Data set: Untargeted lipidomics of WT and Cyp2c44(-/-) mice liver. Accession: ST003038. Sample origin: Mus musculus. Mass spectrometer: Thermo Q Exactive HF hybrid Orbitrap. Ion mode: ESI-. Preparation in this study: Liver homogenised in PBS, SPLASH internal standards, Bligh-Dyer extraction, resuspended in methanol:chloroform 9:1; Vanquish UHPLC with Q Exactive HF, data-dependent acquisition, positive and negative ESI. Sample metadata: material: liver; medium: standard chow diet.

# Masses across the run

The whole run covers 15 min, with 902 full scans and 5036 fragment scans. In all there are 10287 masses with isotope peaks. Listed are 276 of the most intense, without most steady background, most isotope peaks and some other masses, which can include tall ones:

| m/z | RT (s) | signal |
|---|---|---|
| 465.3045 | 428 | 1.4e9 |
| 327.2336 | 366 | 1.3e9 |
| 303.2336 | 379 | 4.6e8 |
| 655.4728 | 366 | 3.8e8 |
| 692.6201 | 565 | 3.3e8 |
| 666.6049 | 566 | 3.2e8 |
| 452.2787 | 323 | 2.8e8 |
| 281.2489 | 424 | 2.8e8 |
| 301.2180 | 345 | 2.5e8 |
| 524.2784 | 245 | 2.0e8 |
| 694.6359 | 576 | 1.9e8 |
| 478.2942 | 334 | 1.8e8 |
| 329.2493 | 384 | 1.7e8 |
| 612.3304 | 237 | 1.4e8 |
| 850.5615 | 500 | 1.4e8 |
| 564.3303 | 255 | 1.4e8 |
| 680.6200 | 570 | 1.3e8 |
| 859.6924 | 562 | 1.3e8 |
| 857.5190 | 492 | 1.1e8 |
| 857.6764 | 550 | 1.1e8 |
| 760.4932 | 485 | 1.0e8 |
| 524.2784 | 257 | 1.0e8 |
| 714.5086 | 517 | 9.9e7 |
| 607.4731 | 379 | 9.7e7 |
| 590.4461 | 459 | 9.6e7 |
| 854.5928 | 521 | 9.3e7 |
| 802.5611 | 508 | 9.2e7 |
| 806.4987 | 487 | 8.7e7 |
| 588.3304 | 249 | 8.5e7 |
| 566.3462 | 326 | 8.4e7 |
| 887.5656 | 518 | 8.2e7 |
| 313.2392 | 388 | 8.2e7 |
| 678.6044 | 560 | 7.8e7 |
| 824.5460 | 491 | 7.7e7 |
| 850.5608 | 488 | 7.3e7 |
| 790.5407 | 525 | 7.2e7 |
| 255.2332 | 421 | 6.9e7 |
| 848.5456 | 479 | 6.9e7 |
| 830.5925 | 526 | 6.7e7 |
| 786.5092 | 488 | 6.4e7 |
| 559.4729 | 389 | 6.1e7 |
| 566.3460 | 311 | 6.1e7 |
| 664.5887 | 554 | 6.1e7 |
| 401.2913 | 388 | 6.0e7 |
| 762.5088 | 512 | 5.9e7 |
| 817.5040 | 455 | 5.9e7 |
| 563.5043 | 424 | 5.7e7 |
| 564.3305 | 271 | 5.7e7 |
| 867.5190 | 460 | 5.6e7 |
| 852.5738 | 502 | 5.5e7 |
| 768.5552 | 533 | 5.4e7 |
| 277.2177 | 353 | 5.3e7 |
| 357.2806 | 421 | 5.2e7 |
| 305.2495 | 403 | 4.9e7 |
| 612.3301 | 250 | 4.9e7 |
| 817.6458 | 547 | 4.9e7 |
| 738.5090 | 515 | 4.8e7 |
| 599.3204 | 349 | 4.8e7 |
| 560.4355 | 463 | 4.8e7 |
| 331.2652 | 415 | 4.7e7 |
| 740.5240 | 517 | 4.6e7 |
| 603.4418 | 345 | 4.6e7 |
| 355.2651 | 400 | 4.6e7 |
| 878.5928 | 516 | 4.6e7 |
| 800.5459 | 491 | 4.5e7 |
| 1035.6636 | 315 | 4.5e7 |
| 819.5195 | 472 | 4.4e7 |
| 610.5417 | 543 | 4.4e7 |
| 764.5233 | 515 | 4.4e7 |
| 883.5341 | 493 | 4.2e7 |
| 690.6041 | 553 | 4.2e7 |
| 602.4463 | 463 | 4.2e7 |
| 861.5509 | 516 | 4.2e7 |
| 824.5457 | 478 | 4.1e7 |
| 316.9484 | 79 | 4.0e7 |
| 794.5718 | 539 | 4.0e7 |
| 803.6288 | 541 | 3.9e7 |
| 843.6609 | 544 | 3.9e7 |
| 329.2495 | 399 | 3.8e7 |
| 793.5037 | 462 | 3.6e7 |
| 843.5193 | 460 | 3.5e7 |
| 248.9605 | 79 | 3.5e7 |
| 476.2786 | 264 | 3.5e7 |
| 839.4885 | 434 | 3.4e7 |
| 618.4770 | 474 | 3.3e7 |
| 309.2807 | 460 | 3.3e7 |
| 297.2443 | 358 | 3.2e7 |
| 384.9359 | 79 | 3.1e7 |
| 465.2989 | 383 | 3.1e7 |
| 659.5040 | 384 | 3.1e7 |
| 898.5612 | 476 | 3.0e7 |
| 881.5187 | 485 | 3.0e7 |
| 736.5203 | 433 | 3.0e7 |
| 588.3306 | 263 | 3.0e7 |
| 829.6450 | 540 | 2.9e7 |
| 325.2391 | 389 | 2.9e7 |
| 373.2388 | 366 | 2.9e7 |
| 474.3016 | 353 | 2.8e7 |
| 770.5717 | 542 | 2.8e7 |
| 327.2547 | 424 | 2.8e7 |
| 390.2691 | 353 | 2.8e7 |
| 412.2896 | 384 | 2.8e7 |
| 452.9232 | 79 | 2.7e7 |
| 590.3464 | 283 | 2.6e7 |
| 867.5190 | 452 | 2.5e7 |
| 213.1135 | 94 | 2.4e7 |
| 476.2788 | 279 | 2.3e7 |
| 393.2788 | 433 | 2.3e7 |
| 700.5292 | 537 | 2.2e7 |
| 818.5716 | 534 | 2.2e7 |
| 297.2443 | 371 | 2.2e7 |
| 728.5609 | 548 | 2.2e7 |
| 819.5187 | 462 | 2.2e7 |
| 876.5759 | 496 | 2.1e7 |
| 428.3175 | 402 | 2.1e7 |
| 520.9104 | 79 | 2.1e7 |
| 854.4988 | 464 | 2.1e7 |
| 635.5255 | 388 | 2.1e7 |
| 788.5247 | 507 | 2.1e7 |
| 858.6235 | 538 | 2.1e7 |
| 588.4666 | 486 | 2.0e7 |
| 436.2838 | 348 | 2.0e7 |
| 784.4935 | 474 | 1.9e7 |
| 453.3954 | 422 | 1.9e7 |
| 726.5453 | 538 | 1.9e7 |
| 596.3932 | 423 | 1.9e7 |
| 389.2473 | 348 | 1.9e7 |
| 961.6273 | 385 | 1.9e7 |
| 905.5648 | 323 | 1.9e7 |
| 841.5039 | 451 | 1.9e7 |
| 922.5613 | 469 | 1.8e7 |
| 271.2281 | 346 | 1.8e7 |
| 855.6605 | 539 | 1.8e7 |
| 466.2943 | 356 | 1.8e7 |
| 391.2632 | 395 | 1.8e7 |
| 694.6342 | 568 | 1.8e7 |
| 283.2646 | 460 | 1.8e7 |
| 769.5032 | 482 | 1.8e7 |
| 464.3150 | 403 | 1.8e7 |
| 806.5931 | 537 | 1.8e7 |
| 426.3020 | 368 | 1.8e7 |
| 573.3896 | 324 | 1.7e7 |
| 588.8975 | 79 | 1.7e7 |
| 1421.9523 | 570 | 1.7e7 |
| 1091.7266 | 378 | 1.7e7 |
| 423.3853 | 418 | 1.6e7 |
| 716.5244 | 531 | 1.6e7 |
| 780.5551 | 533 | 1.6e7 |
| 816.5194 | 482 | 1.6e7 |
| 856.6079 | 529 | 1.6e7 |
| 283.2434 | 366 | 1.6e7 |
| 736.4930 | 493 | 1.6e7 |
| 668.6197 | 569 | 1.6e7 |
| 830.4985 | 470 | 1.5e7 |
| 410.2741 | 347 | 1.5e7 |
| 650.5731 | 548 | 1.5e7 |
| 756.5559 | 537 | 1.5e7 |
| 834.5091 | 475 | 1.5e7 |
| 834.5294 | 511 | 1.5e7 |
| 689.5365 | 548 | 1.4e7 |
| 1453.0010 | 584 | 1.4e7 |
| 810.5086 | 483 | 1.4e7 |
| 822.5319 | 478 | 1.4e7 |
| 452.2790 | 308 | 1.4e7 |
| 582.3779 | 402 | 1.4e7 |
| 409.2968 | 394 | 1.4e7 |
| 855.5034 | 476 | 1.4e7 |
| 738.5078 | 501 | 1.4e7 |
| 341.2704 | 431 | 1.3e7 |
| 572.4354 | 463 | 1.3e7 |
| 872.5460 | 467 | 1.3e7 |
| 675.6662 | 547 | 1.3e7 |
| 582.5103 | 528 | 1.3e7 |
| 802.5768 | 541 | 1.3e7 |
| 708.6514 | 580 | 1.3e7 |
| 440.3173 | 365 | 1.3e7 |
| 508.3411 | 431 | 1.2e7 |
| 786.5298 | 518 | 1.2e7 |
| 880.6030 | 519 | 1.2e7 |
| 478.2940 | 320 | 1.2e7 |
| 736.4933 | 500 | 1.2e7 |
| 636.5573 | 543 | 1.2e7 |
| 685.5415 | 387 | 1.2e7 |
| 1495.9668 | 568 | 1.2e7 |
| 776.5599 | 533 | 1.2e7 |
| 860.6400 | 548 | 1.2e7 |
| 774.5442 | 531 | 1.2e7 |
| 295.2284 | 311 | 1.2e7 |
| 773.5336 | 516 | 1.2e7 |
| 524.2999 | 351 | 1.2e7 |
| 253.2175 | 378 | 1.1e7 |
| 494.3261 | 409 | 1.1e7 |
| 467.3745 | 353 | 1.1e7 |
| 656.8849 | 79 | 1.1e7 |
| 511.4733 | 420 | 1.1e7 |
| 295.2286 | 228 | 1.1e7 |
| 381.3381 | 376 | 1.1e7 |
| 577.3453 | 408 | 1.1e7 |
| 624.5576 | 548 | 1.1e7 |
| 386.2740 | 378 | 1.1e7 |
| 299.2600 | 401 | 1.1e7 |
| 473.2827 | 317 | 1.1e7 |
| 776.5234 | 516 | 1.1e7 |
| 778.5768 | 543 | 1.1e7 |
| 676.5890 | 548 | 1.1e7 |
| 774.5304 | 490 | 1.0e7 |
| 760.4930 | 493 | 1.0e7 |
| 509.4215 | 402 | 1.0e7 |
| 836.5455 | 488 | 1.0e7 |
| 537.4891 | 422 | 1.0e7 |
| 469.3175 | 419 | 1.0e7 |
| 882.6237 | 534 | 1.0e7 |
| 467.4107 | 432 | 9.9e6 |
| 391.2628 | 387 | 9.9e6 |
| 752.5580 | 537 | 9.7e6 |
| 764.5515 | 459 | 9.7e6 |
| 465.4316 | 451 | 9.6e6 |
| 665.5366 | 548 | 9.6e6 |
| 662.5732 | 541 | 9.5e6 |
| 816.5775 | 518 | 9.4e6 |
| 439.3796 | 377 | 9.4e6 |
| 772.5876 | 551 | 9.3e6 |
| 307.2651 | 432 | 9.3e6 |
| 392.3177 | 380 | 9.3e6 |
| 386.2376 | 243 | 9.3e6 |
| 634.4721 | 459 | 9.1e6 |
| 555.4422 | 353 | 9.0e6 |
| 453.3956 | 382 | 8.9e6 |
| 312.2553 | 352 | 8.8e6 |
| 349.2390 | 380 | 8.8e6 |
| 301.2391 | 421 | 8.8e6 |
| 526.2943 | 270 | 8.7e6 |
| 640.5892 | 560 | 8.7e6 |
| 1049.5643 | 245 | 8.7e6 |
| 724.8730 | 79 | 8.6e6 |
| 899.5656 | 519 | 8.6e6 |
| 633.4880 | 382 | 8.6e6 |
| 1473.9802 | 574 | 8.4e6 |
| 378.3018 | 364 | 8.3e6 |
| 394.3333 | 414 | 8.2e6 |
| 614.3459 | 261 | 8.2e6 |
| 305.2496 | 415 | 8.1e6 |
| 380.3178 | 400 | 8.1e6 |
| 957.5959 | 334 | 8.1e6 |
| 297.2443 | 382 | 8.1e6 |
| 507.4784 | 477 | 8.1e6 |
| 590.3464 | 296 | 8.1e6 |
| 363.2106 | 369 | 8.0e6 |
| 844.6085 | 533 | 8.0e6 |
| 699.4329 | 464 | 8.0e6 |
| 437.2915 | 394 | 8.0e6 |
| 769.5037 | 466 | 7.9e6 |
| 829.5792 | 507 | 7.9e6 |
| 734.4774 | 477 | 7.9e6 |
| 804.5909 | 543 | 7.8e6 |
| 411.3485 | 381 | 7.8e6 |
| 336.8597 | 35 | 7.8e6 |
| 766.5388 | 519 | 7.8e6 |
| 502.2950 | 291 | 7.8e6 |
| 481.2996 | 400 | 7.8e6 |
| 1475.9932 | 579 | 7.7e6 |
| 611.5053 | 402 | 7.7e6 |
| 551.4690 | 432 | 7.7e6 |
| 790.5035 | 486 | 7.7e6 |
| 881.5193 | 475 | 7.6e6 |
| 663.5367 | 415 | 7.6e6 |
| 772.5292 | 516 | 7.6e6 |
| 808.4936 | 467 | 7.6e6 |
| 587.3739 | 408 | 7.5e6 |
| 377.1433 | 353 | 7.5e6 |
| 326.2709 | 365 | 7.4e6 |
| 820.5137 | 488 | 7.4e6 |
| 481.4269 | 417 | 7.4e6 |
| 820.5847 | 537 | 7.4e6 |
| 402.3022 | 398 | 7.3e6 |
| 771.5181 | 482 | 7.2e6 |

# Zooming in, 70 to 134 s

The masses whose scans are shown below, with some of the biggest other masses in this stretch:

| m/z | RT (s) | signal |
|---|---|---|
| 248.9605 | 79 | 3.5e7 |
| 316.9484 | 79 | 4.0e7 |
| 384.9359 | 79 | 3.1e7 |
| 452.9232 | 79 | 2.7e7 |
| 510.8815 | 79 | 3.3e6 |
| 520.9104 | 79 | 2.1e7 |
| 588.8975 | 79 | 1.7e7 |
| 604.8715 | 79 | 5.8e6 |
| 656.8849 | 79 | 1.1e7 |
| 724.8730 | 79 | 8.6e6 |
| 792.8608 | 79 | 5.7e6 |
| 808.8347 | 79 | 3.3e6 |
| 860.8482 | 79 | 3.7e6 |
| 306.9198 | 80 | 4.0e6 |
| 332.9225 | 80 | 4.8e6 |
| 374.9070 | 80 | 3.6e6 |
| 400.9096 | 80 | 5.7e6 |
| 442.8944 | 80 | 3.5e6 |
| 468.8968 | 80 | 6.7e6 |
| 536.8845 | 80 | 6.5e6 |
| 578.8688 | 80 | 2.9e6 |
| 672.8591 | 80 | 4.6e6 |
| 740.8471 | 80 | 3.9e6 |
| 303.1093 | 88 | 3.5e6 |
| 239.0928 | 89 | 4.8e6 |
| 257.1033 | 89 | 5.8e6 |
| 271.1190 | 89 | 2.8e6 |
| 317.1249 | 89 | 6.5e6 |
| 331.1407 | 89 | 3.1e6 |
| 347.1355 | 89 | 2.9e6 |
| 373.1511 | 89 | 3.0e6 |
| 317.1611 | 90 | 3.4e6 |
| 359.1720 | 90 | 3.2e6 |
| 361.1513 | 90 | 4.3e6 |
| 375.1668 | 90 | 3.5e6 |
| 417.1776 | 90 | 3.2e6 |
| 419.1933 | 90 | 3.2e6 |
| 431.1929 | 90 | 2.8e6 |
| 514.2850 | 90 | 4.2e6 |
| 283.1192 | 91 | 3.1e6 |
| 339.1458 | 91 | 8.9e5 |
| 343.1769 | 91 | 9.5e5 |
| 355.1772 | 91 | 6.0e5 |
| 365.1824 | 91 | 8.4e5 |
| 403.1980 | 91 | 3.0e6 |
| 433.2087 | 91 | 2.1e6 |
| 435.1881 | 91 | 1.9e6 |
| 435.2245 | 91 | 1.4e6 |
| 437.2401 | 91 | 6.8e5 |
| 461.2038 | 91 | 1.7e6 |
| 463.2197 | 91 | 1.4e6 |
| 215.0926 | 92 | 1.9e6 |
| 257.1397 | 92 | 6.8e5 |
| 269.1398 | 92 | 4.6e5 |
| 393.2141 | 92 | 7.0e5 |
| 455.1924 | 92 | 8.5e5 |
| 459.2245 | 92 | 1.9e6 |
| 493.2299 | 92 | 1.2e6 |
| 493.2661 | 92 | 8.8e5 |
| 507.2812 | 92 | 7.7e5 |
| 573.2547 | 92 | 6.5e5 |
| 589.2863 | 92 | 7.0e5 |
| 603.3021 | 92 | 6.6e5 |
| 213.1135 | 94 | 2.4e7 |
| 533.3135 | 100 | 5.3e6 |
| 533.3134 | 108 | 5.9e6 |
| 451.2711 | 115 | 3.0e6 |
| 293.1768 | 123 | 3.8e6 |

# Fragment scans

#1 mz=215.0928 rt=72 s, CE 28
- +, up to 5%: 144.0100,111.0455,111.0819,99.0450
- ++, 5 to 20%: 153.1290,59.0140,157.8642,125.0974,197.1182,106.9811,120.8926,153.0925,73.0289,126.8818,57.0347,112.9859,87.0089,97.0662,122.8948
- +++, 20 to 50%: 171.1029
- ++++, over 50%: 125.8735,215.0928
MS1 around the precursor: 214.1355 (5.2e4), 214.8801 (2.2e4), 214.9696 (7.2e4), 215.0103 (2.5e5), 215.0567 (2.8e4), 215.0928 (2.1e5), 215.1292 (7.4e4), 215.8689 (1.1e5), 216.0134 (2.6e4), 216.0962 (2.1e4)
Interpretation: Composition C10H15O5-; not identified further. The spectrum may be mixed.

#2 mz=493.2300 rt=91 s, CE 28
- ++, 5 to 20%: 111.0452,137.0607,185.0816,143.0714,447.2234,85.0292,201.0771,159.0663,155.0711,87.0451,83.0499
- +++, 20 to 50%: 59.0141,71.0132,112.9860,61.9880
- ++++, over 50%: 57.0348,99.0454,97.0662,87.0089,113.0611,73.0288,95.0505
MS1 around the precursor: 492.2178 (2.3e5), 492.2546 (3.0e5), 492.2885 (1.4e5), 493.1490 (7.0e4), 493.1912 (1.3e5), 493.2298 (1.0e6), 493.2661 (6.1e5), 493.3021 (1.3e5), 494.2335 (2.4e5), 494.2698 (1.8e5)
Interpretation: Composition C22H37O12-; not identified further.
Annotated peaks: 57.0348: C3H5O-; 59.0141: C2H3O2-; 71.0132: C3H3O2-; 73.0288: C3H5O2-; 83.0499: C5H7O-; 85.0292: C4H5O2-; 87.0089: C3H3O3-; 87.0451: C4H7O2-; 95.0505: C6H7O-; 97.0662: C6H9O-; 99.0454: C5H7O2-; 111.0452: C6H7O2-; 113.0611: C6H9O2-; 137.0607: C8H9O2-; 143.0714: C7H11O3-; 155.0711: C8H11O3-; 159.0663: C7H11O4-; 185.0816: C9H13O4-; 201.0771: C9H13O5-; 447.2234: C21H35O10-

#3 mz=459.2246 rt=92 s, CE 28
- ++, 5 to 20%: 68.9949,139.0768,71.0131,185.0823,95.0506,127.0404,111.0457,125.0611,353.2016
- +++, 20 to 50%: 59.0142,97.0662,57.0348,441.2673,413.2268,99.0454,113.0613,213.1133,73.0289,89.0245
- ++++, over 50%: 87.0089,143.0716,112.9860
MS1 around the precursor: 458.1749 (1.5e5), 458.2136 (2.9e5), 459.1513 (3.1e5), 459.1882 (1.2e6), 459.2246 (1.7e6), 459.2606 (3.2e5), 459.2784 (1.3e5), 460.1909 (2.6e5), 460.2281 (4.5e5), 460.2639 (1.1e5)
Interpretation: Composition C22H35O10-; not identified further.
Annotated peaks: 57.0348: C3H5O-; 59.0142: C2H3O2-; 71.0131: C3H3O2-; 73.0289: C3H5O2-; 87.0089: C3H3O3-; 89.0245: C3H5O3-; 95.0506: C6H7O-; 97.0662: C6H9O-; 99.0454: C5H7O2-; 111.0457: C6H7O2-; 113.0613: C6H9O2-; 125.0611: C7H9O2-; 127.0404: C6H7O3-; 139.0768: C8H11O2-; 143.0716: C7H11O3-; 185.0823: C9H13O4-; 213.1133: C11H17O4-

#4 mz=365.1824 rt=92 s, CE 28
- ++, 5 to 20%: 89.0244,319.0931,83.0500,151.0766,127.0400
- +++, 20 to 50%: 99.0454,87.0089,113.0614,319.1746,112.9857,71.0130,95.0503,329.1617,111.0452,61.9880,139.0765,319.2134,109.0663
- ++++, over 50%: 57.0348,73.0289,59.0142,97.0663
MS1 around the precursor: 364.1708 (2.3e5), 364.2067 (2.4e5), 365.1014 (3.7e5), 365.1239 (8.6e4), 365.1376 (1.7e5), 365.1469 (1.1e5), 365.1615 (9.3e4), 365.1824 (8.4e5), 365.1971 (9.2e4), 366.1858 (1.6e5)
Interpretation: Composition C16H29O9-; not identified further.
Annotated peaks: 57.0348: C3H5O-; 59.0142: C2H3O2-; 71.0130: C3H3O2-; 73.0289: C3H5O2-; 83.0500: C5H7O-; 87.0089: C3H3O3-; 89.0244: C3H5O3-; 95.0503: C6H7O-; 97.0663: C6H9O-; 99.0454: C5H7O2-; 109.0663: C7H9O-; 111.0452: C6H7O2-; 113.0614: C6H9O2-; 127.0400: C6H7O3-; 139.0765: C8H11O2-; 151.0766: C9H11O2-; 329.1617: C16H25O7-

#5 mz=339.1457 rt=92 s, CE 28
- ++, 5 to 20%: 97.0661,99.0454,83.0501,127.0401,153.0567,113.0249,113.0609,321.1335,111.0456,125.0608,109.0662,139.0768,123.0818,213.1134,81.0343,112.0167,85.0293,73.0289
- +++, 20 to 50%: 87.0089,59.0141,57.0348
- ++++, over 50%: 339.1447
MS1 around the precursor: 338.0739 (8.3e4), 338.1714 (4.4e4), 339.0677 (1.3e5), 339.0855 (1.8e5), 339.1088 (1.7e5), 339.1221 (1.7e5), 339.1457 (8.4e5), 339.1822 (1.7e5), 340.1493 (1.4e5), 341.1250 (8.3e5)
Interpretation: Composition C17H23O7-; not identified further.
Annotated peaks: 57.0348: C3H5O-; 59.0141: C2H3O2-; 73.0289: C3H5O2-; 81.0343: C5H5O-; 83.0501: C5H7O-; 85.0293: C4H5O2-; 87.0089: C3H3O3-; 97.0661: C6H9O-; 99.0454: C5H7O2-; 109.0662: C7H9O-; 111.0456: C6H7O2-; 112.0167: C5H4O3-•; 113.0249: C5H5O3-; 113.0609: C6H9O2-; 123.0818: C8H11O-; 125.0608: C7H9O2-; 127.0401: C6H7O3-; 139.0768: C8H11O2-; 153.0567: C8H9O3-; 213.1134: C11H17O4-; 321.1335: C17H21O6-; 339.1447: precursor

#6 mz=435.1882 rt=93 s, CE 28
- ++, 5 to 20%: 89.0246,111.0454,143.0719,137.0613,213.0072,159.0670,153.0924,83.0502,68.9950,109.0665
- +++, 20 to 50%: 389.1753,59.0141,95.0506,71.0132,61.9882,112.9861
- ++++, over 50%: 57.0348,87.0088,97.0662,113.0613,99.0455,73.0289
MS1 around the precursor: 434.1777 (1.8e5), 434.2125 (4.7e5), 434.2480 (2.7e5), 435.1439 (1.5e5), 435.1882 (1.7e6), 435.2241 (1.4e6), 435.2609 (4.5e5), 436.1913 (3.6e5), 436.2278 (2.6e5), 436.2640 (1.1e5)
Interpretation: Composition C19H31O11-; not identified further.
Annotated peaks: 57.0348: C3H5O-; 59.0141: C2H3O2-; 71.0132: C3H3O2-; 73.0289: C3H5O2-; 83.0502: C5H7O-; 87.0088: C3H3O3-; 89.0246: C3H5O3-; 95.0506: C6H7O-; 97.0662: C6H9O-; 99.0455: C5H7O2-; 109.0665: C7H9O-; 111.0454: C6H7O2-; 113.0613: C6H9O2-; 137.0613: C8H9O2-; 143.0719: C7H11O3-; 153.0924: C9H13O2-; 159.0670: C7H11O4-

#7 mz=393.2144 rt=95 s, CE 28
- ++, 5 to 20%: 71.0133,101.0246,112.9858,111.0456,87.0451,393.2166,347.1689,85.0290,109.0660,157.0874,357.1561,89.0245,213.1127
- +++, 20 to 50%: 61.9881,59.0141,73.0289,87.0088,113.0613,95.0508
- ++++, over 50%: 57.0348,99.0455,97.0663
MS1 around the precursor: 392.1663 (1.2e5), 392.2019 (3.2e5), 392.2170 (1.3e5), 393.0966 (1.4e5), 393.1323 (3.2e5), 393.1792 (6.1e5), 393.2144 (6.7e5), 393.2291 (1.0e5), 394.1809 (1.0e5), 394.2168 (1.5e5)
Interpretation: Candidate ion formulas, none certain: C19H29N4O5- 0.64. Assuming C19H29N4O5-: assigned product ions: 213.1127 C11H17O4-, 157.0874 C8H13O3-, 113.0613 C6H9O2-, 111.0456 C6H7O2-, 109.0660 C7H9O-, 101.0246 C4H5O3-, 99.0455 C5H7O2-, 97.0663 C6H9O-, 95.0508 C6H7O-, 89.0245 C3H5O3-, 87.0451 C4H7O2-, 87.0088 C3H3O3-, 85.0290 C4H5O2-, 73.0289 C3H5O2-, 71.0133 C3H3O2-, 59.0141 C2H3O2-, 57.0348 C3H5O-. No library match. The spectrum may be mixed.

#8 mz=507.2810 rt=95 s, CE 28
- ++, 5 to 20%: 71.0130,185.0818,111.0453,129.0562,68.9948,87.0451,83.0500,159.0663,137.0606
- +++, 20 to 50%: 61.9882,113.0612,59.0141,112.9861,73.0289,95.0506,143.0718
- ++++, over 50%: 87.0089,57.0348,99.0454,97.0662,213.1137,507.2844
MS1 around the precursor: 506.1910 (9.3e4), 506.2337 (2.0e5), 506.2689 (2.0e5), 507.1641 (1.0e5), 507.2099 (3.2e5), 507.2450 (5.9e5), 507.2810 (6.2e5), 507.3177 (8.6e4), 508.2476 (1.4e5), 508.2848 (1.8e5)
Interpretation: Best ion formula, uncertain: C24H43O11-. Another ion of the same compound would help confirm this. The spectrum may be mixed.
Annotated peaks: 57.0348: C3H5O-; 59.0141: C2H3O2-; 71.0130: C3H3O2-; 73.0289: C3H5O2-; 83.0500: C5H7O-; 87.0089: C3H3O3-; 87.0451: C4H7O2-; 95.0506: C6H7O-; 97.0662: C6H9O-; 99.0454: C5H7O2-; 111.0453: C6H7O2-; 113.0612: C6H9O2-; 129.0562: C6H9O3-; 137.0606: C8H9O2-; 143.0718: C7H11O3-; 159.0663: C7H11O4-; 185.0818: C9H13O4-; 213.1137: C11H17O4-; 507.2844: precursor

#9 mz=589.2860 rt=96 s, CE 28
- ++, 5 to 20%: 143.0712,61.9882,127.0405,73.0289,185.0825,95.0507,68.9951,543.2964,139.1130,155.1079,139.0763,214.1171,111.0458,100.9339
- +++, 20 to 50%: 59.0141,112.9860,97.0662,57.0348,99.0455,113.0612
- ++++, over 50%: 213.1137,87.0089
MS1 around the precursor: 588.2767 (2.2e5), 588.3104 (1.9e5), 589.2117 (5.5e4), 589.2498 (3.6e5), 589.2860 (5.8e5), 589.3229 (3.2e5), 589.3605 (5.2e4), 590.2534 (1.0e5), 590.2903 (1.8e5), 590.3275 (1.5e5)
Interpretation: By mass alone: 155.1079 C9H15O2-, 139.1130 C9H15O-, 127.0405 C6H7O3-, 113.0612 C6H9O2-, 111.0458 C6H7O2-, 99.0455 C5H7O2-, 97.0662 C6H9O-, 95.0507 C6H7O-, 87.0089 C3H3O3-, 73.0289 C3H5O2-, 59.0141 C2H3O2-, 57.0348 C3H5O-. No formula scored well. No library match. The spectrum may be mixed.

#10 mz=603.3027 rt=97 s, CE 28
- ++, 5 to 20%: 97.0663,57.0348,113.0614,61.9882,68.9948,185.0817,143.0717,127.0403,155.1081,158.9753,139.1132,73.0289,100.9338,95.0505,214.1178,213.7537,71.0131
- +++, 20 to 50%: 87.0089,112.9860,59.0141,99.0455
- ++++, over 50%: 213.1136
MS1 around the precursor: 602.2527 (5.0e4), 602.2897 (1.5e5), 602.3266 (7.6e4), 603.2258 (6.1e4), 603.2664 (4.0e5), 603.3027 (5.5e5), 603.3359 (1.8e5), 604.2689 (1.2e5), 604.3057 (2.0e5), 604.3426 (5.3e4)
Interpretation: By mass alone: 155.1081 C9H15O2-, 143.0717 C7H11O3-, 139.1132 C9H15O-, 127.0403 C6H7O3-, 113.0614 C6H9O2-, 99.0455 C5H7O2-, 97.0663 C6H9O-, 95.0505 C6H7O-, 87.0089 C3H3O3-, 59.0141 C2H3O2-, 57.0348 C3H5O-. No formula scored well. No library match. The spectrum may be mixed.

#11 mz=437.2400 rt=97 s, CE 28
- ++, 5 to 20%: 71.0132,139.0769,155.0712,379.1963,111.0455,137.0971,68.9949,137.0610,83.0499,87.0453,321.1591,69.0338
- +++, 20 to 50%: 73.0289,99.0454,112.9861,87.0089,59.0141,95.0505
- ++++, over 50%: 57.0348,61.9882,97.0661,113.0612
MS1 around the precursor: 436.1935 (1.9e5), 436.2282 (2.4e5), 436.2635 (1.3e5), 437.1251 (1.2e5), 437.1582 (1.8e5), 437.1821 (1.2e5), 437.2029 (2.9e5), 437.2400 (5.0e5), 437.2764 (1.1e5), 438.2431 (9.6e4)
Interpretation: Best ion formula, uncertain: C20H37O10-. Another ion of the same compound would help confirm this. The spectrum may be mixed.
Annotated peaks: 57.0348: C3H5O-; 59.0141: C2H3O2-; 69.0338: C4H5O-; 71.0132: C3H3O2-; 73.0289: C3H5O2-; 83.0499: C5H7O-; 87.0089: C3H3O3-; 87.0453: C4H7O2-; 95.0505: C6H7O-; 97.0661: C6H9O-; 99.0454: C5H7O2-; 111.0455: C6H7O2-; 113.0612: C6H9O2-; 137.0610: C8H9O2-; 137.0971: C9H13O-; 139.0769: C8H11O2-; 155.0712: C8H11O3-; 379.1963: C17H31O9-

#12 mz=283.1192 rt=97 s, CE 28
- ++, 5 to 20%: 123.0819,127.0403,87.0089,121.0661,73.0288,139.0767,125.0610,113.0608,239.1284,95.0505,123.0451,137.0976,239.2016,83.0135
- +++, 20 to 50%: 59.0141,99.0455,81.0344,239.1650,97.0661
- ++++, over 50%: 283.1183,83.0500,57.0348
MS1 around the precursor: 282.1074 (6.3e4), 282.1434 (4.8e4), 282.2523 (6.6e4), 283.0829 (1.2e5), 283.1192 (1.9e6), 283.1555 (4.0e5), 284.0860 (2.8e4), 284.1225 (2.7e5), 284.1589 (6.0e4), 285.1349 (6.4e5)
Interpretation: Ion C14H19O6-, likely [M-H]- of C14H20O6; structure open.
Annotated peaks: 57.0348: C3H5O-; 59.0141: C2H3O2-; 73.0288: C3H5O2-; 81.0344: C5H5O-; 83.0135: C4H3O2-; 83.0500: C5H7O-; 87.0089: C3H3O3-; 95.0505: C6H7O-; 97.0661: C6H9O-; 99.0455: C5H7O2-; 113.0608: C6H9O2-; 121.0661: C8H9O-; 123.0451: C7H7O2-; 123.0819: C8H11O-; 125.0610: C7H9O2-; 127.0403: C6H7O3-; 137.0976: C9H13O-; 139.0767: C8H11O2-; 239.1284: C13H19O4-; 283.1183: precursor

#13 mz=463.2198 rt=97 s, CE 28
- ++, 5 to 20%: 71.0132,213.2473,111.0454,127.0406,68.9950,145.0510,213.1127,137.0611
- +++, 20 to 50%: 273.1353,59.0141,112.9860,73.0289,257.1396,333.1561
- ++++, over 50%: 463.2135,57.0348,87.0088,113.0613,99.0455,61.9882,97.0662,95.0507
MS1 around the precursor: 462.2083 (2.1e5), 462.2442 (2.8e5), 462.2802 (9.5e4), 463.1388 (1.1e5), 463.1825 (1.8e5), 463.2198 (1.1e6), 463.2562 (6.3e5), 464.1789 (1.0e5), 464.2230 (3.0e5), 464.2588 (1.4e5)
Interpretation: By mass alone: 145.0510 C6H9O4-, 127.0406 C6H7O3-, 113.0613 C6H9O2-, 111.0454 C6H7O2-, 99.0455 C5H7O2-, 97.0662 C6H9O-, 95.0507 C6H7O-, 87.0088 C3H3O3-, 59.0141 C2H3O2-, 57.0348 C3H5O-. Candidate ion formulas, none certain: C22H31N4O7- 0.32. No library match.

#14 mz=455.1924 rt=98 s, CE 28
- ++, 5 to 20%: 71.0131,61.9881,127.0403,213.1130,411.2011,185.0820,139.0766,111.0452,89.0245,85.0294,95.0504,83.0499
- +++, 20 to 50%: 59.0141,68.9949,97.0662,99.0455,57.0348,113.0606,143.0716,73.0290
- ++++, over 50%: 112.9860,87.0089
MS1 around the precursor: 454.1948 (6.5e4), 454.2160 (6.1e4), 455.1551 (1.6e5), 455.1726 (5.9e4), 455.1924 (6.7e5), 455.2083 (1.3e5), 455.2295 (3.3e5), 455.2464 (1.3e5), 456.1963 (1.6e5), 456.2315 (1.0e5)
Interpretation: Elutes with scan 2, and the two masses fit one molecule, C20H34O10, as [M+CH3COO]- there and [M+Na-2H]- here. Going by this scan only: Best ion formula, uncertain: C22H31O10-. The call may need more than this one scan. The spectrum may be mixed.
Annotated peaks: 57.0348: C3H5O-; 59.0141: C2H3O2-; 71.0131: C3H3O2-; 73.0290: C3H5O2-; 83.0499: C5H7O-; 85.0294: C4H5O2-; 87.0089: C3H3O3-; 89.0245: C3H5O3-; 95.0504: C6H7O-; 97.0662: C6H9O-; 99.0455: C5H7O2-; 111.0452: C6H7O2-; 113.0606: C6H9O2-; 127.0403: C6H7O3-; 139.0766: C8H11O2-; 143.0716: C7H11O3-; 185.0820: C9H13O4-; 213.1130: C11H17O4-

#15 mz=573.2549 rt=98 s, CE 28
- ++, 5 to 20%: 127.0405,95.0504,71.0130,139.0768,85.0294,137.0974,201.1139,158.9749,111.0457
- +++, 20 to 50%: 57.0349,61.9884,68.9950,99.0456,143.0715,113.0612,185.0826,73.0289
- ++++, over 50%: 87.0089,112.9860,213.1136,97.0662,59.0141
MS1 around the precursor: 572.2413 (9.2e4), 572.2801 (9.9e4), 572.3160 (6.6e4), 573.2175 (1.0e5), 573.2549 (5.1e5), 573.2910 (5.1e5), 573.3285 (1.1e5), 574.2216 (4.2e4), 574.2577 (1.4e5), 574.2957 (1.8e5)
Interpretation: By mass alone: 143.0715 C7H11O3-, 137.0974 C9H13O-, 127.0405 C6H7O3-, 113.0612 C6H9O2-, 111.0457 C6H7O2-, 99.0456 C5H7O2-, 97.0662 C6H9O-, 95.0504 C6H7O-, 87.0089 C3H3O3-, 85.0294 C4H5O2-, 59.0141 C2H3O2-, 57.0349 C3H5O-. No formula scored well. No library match. The spectrum may be mixed.

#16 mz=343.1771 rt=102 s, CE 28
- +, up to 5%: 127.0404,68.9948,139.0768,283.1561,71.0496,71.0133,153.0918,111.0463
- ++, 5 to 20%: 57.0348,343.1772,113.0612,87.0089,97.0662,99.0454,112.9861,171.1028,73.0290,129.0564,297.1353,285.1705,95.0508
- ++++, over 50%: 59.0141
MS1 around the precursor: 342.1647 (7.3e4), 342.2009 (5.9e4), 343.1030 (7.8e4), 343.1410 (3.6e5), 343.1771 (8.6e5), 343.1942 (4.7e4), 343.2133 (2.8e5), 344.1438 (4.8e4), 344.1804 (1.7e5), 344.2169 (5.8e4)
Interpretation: Composition C17H27O7-; not identified further. Another ion of the same compound would help confirm this.
Annotated peaks: 57.0348: C3H5O-; 59.0141: C2H3O2-; 71.0133: C3H3O2-; 71.0496: C4H7O-; 73.0290: C3H5O2-; 87.0089: C3H3O3-; 95.0508: C6H7O-; 97.0662: C6H9O-; 99.0454: C5H7O2-; 113.0612: C6H9O2-; 127.0404: C6H7O3-; 129.0564: C6H9O3-; 139.0768: C8H11O2-; 171.1028: C9H15O3-; 283.1561: C15H23O5-; 285.1705: C15H25O5-; 297.1353: C15H21O6-; 343.1772: precursor

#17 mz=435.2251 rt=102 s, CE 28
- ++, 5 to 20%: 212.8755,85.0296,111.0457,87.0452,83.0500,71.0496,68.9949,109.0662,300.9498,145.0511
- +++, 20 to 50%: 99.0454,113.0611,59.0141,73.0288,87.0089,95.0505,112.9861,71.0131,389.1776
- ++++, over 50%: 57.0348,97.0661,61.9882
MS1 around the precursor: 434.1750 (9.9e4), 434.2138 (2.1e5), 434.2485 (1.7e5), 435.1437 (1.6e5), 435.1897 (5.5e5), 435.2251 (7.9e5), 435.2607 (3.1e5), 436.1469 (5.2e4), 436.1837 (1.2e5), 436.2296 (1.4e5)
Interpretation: By mass alone: 145.0511 C6H9O4-, 113.0611 C6H9O2-, 111.0457 C6H7O2-, 109.0662 C7H9O-, 99.0454 C5H7O2-, 97.0661 C6H9O-, 95.0505 C6H7O-, 87.0452 C4H7O2-, 87.0089 C3H3O3-, 85.0296 C4H5O2-, 59.0141 C2H3O2-, 57.0348 C3H5O-. Candidate ion formulas, none certain: C21H31N4O6- 0.20. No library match. The spectrum may be mixed.

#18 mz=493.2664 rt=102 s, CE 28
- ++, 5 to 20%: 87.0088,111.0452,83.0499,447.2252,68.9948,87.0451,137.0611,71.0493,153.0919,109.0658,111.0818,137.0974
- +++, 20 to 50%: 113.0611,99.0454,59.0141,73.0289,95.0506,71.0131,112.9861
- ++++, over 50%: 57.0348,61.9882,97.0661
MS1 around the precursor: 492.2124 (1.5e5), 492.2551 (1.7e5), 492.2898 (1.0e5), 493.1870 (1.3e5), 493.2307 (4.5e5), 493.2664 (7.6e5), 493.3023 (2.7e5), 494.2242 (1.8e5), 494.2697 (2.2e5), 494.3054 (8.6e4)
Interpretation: By mass alone: 137.0974 C9H13O-, 113.0611 C6H9O2-, 111.0818 C7H11O-, 111.0452 C6H7O2-, 109.0658 C7H9O-, 99.0454 C5H7O2-, 97.0661 C6H9O-, 95.0506 C6H7O-, 87.0451 C4H7O2-, 87.0088 C3H3O3-, 59.0141 C2H3O2-, 57.0348 C3H5O-. No formula scored well. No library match. The spectrum may be mixed.

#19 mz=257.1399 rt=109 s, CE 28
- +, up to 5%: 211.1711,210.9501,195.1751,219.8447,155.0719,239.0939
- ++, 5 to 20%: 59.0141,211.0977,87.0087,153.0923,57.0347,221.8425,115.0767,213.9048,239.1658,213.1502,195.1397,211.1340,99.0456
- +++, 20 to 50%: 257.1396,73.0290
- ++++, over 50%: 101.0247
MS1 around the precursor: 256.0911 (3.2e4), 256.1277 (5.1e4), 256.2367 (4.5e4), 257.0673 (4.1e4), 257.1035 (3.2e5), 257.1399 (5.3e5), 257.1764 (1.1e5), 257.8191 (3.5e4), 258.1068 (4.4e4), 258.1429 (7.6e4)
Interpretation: Composition C13H21O5-; not identified further.
Annotated peaks: 57.0347: C3H5O-; 59.0141: C2H3O2-; 73.0290: C3H5O2-; 87.0087: C3H3O3-; 99.0456: C5H7O2-; 101.0247: C4H5O3-; 115.0767: C6H11O2-; 153.0923: C9H13O2-; 155.0719: C8H11O3-; 195.1397: C12H19O2-; 211.0977: C11H15O4-; 211.1340: C12H19O3-; 213.1502: C12H21O3-; 257.1396: precursor

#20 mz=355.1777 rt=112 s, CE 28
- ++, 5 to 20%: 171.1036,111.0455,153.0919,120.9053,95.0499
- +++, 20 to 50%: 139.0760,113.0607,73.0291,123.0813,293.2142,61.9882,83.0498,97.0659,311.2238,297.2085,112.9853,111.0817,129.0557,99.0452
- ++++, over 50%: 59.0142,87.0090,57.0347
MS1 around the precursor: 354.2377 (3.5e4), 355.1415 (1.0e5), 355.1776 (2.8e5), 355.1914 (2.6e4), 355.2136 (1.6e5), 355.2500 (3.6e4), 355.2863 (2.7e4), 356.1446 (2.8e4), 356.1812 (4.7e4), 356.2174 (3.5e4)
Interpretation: By mass alone: 171.1036 C9H15O3-, 129.0557 C6H9O3-, 111.0817 C7H11O-, 111.0455 C6H7O2-, 99.0452 C5H7O2-, 97.0659 C6H9O-, 87.0090 C3H3O3-, 73.0291 C3H5O2-, 59.0142 C2H3O2-, 57.0347 C3H5O-. Candidate ion formulas, none certain: C19H23N4O3- 0.46; C18H27O7- 0.39. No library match. The spectrum may be mixed.

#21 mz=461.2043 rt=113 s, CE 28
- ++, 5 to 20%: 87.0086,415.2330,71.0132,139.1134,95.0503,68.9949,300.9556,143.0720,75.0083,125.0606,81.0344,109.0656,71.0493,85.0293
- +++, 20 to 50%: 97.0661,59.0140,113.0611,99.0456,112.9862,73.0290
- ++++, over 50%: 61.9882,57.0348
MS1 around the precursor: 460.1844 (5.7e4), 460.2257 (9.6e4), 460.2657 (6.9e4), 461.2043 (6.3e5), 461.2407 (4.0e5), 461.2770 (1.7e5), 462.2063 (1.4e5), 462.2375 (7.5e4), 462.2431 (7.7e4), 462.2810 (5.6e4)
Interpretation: Best ion formula, uncertain: C21H33O11-. The spectrum may be mixed.
Annotated peaks: 57.0348: C3H5O-; 59.0140: C2H3O2-; 71.0132: C3H3O2-; 73.0290: C3H5O2-; 75.0083: C2H3O3-; 81.0344: C5H5O-; 85.0293: C4H5O2-; 87.0086: C3H3O3-; 95.0503: C6H7O-; 97.0661: C6H9O-; 99.0456: C5H7O2-; 109.0656: C7H9O-; 113.0611: C6H9O2-; 125.0606: C7H9O2-; 139.1134: C9H15O-; 143.0720: C7H11O3-

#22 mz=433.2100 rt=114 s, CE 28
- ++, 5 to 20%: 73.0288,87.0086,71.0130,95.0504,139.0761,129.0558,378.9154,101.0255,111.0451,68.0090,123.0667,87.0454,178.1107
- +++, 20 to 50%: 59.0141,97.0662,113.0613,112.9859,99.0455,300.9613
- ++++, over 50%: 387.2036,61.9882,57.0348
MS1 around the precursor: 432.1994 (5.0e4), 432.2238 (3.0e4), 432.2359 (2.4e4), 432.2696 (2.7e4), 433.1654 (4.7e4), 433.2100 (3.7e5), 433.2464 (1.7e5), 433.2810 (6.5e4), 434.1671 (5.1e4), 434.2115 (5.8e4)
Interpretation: This mass peaks at the same time as that of scan 2, and together they fit one molecule, C20H34O10, as [M+CH3COO]- there and [M-H]- here. Without that clue: Losses from the precursor: CH2O2 to 387.2036. Candidate ion formulas, none certain: C21H29N4O6- 0.56. Assuming C21H29N4O6-: assigned product ions: 387.2036 C20H27N4O4-, 139.0761 C8H11O2-, 129.0558 C6H9O3-, 123.0667 C4H11O4-, 113.0613 C6H9O2-, 111.0451 C6H7O2-, 101.0255 C4H5O3-, 99.0455 C5H7O2-, 97.0662 C6H9O-, 95.0504 C6H7O-, 87.0454 C4H7O2-, 87.0086 C3H3O3-, 73.0288 C3H5O2-, 59.0141 C2H3O2-, 57.0348 C3H5O-. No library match.

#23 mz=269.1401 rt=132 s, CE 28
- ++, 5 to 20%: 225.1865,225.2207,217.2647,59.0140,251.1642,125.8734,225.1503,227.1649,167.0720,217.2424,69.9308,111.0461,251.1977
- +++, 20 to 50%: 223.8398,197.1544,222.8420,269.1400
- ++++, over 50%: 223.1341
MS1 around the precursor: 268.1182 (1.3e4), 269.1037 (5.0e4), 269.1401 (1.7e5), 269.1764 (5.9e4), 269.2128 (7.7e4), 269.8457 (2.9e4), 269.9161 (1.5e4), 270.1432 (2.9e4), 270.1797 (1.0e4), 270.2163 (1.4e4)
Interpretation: Composition C14H21O5-; not identified further. Another ion of the same compound would help confirm this.
Annotated peaks: 59.0140: C2H3O2-; 111.0461: C6H7O2-; 167.0720: C9H11O3-; 197.1544: C12H21O2-; 223.1341: C13H19O3-; 225.1503: C13H21O3-; 269.1400: precursor

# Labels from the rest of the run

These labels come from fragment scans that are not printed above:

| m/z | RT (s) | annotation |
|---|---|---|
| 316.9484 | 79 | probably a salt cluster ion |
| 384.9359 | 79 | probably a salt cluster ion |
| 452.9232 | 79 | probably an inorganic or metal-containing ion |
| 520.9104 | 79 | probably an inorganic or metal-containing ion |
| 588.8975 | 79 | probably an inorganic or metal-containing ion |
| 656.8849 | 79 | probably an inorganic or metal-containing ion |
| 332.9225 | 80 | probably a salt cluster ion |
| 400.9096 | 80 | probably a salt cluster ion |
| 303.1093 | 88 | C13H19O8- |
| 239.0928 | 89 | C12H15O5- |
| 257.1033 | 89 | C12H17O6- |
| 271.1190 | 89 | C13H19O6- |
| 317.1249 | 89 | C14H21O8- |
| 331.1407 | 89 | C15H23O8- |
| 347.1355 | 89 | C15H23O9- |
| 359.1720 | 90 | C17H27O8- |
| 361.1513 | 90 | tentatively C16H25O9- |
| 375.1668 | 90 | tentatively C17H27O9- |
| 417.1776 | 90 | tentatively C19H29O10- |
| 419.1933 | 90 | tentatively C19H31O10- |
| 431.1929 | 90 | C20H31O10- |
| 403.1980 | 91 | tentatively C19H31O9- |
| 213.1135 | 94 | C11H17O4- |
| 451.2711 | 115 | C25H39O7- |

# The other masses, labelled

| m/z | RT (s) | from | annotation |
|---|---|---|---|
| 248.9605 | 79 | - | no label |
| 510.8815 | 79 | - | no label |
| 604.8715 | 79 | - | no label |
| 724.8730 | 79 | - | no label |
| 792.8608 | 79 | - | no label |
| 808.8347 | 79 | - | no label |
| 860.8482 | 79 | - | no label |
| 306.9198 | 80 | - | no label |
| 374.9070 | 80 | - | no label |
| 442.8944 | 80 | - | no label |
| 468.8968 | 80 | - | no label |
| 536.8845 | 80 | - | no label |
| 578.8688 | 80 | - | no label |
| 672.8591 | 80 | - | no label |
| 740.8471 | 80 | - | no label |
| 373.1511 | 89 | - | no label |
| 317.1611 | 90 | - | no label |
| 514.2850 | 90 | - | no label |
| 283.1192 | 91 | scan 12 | probably C14H20O6 [M-H]- |
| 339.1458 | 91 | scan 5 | C17H23O7- |
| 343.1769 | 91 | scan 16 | probably C17H27O7- |
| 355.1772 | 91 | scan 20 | no label |
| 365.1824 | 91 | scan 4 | C16H29O9- |
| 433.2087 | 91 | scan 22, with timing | probably [M-H]- of the molecule that gives 493.2299 (C20H34O10) |
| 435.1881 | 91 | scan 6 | C19H31O11- |
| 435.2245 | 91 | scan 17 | no label |
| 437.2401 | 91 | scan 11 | tentatively C20H37O10- (the spectrum may be mixed) |
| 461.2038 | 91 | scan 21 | tentatively C21H33O11- (the spectrum may be mixed) |
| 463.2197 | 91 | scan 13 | no label |
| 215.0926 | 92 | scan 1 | probably C10H15O5- (the spectrum may be mixed) |
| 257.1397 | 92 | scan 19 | C13H21O5- |
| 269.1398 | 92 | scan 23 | probably C14H21O5- |
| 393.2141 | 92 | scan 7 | no label |
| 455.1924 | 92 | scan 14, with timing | tentatively C22H31O10- (the spectrum may be mixed), though it may just be [M+Na-2H]- of the molecule that gives 493.2299 (C20H34O10) |
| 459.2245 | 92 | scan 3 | C22H35O10- |
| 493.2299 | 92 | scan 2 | C22H37O12-, which with 433.2087 fits [M+CH3COO]- of C20H34O10 |
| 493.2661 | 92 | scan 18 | no label |
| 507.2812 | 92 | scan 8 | tentatively C24H43O11- (the spectrum may be mixed) |
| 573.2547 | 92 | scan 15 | no label |
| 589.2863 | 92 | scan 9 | no label |
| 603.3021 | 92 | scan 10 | no label |
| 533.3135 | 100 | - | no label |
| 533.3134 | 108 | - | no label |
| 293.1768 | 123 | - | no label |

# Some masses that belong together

- At 92 s, 2 masses probably come from one molecule, C20H34O10: 493.2299 [M+CH3COO]- and 433.2087 [M-H]-.